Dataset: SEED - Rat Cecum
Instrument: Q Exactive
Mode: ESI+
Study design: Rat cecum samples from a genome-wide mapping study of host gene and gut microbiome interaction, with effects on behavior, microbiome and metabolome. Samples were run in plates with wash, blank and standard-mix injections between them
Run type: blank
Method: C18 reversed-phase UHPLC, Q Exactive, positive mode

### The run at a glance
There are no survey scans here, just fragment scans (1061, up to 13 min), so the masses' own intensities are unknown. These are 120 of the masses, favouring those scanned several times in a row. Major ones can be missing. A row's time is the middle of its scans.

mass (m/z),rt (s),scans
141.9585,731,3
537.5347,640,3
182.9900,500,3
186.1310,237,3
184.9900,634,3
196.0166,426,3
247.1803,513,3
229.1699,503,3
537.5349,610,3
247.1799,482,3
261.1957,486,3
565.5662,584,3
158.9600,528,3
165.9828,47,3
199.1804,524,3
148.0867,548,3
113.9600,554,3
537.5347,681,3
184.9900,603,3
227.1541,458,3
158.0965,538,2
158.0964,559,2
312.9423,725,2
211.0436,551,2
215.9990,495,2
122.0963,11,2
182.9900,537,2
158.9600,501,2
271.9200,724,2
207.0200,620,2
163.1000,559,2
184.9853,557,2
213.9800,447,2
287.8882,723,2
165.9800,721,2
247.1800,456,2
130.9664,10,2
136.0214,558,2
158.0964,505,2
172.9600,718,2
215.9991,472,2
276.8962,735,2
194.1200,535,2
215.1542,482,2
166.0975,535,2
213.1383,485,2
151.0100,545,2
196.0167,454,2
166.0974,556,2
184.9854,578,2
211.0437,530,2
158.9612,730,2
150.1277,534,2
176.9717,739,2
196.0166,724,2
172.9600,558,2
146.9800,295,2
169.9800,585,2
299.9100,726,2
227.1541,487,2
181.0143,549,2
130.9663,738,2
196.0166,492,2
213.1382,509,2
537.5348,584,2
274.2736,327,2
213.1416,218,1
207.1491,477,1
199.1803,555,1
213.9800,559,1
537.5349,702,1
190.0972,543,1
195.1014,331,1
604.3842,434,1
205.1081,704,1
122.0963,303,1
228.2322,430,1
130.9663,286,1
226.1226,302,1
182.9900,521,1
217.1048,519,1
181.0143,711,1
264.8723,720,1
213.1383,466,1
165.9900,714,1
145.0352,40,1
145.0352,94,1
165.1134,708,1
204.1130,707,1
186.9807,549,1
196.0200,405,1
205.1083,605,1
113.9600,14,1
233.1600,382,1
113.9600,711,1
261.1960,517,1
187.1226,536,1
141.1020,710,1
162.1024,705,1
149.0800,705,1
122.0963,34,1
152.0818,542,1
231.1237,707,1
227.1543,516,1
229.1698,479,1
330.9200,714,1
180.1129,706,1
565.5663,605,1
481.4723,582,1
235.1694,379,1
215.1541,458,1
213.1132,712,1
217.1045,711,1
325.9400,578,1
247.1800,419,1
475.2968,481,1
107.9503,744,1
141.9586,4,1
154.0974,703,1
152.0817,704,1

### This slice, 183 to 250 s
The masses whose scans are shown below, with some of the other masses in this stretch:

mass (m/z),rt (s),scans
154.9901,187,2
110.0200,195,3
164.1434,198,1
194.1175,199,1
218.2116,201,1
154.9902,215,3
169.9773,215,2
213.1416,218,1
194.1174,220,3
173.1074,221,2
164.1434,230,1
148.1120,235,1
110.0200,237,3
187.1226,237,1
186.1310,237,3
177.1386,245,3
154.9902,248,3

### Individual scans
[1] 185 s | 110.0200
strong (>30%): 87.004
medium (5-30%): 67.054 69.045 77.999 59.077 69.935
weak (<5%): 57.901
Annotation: Reads as inorganic or metal-containing ion. A better scan would help confirm this. (p = 0.90)

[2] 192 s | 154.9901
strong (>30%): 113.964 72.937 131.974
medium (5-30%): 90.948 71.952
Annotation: Reads as inorganic or metal-containing ion. (p = 0.80)

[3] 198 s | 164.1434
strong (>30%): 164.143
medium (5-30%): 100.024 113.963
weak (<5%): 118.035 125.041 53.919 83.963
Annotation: Ion formula probably C11H18N+. A better scan would help confirm this.

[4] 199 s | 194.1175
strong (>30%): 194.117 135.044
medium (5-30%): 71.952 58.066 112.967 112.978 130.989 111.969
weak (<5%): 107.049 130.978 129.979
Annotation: Likely formula C11H16NO2 ([M]+, ion C11H16NO2+). (p = 0.81).
Fragment ions: 58.066 C3H8N+; 107.049 C7H7O+ (loss of C4H9NO); 135.044 C8H7O2+ (loss of C3H9N); 194.117 precursor
Structure candidates for C11H16NO2 [M]+, most likely first: (4-carboxyphenyl)methyl-trimethylazanium, C[N+](C)(C)Cc1ccc(C(=O)O)cc1, p=48%; (3-carboxyphenyl)methyl-trimethylazanium, C[N+](C)(C)Cc1cccc(C(=O)O)c1, p=3%; other, p=49%

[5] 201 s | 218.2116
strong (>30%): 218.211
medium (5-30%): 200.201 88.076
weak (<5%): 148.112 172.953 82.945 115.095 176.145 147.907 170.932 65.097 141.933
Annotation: The ion is C12H28NO2+.

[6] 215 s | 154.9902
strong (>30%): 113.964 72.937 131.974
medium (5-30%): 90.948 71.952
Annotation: Reads as inorganic or metal-containing ion. (p = 0.80)

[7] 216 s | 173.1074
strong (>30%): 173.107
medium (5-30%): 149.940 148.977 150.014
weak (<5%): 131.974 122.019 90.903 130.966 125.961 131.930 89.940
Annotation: Reads as inorganic or metal-containing ion. A better scan would help confirm this. (p = 0.78)

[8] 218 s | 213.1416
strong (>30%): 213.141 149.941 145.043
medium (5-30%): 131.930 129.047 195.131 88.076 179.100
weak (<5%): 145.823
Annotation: Reads as inorganic or metal-containing ion. A better scan would help confirm this. (p = 0.78)

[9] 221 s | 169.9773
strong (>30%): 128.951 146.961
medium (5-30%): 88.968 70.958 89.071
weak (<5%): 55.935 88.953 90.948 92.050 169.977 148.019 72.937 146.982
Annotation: Reads as inorganic or metal-containing ion. (p = 0.80)

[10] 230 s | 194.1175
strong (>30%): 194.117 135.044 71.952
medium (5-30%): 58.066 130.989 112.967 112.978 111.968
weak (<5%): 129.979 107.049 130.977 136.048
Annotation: Likely formula C11H16NO2 ([M]+, ion C11H16NO2+).

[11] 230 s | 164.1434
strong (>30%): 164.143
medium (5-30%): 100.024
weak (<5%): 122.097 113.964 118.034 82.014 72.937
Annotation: The ion is C11H18N+. A better scan would help confirm this.

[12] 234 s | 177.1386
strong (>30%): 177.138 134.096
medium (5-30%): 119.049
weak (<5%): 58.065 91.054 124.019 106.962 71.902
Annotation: Likely formula C11H16N2 ([M+H]+, ion C11H17N2+). (p = 0.88).
Fragment ions: 58.065 C3H8N+; 91.054 C7H7+ (loss of C4H10N2); 134.096 C9H12N+ (loss of C2H5N); 177.138 precursor
Structure candidates for C11H16N2 [M+H]+, most likely first: 1-(3-Methylphenyl)piperazine, Cc1cccc(N2CCNCC2)c1, p=20%; 1-(4-methylphenyl)piperazine, Cc1ccc(N2CCNCC2)cc1, p=5%; Ortho-Methylphenylpiperazine, Cc1ccccc1N1CCNCC1, p=3%; 1-methyl-3-phenylpiperazine, CN1CCNC(c2ccccc2)C1, p=3%; other, p=69%

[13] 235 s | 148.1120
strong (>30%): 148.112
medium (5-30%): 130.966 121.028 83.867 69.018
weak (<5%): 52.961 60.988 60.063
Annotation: Ion formula probably C10H14N+.

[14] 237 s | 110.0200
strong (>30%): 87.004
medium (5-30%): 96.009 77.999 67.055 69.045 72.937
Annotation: Reads as inorganic or metal-containing ion. A better scan would help confirm this. (p = 0.90)

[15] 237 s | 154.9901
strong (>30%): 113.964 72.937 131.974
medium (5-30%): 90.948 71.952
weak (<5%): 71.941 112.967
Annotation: Reads as inorganic or metal-containing ion. (p = 0.80)

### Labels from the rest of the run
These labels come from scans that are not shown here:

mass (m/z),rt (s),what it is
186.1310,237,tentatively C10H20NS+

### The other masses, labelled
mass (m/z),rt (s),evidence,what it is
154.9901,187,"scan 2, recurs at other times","probably an inorganic or metal-containing ion (perhaps background, or a peak's tail)"
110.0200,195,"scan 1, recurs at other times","probably an inorganic or metal-containing ion (perhaps background, or a peak's tail)"
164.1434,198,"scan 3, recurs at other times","tentatively C11H18N+ (perhaps background, or a peak's tail)"
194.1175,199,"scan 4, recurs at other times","probably C11H16NO2 [M]+ (perhaps background, or a peak's tail)"
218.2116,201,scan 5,probably C12H28NO2+
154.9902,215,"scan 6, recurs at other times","probably an inorganic or metal-containing ion (perhaps background, or a peak's tail)"
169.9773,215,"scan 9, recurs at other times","probably an inorganic or metal-containing ion (perhaps background, or a peak's tail)"
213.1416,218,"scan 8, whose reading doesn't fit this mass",unknown
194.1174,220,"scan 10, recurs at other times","probably C11H16NO2 [M]+ (perhaps background, or a peak's tail)"
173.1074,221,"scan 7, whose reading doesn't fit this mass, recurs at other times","unknown (perhaps background, or a peak's tail)"
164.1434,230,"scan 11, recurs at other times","probably C11H18N+ (perhaps background, or a peak's tail)"
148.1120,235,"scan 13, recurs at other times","tentatively C10H14N+ (perhaps background, or a peak's tail)"
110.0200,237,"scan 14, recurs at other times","probably an inorganic or metal-containing ion (perhaps background, or a peak's tail)"
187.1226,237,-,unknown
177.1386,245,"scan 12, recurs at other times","probably C11H16N2 [M+H]+ (perhaps background, or a peak's tail)"
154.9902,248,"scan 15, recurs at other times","probably an inorganic or metal-containing ion (perhaps background, or a peak's tail)"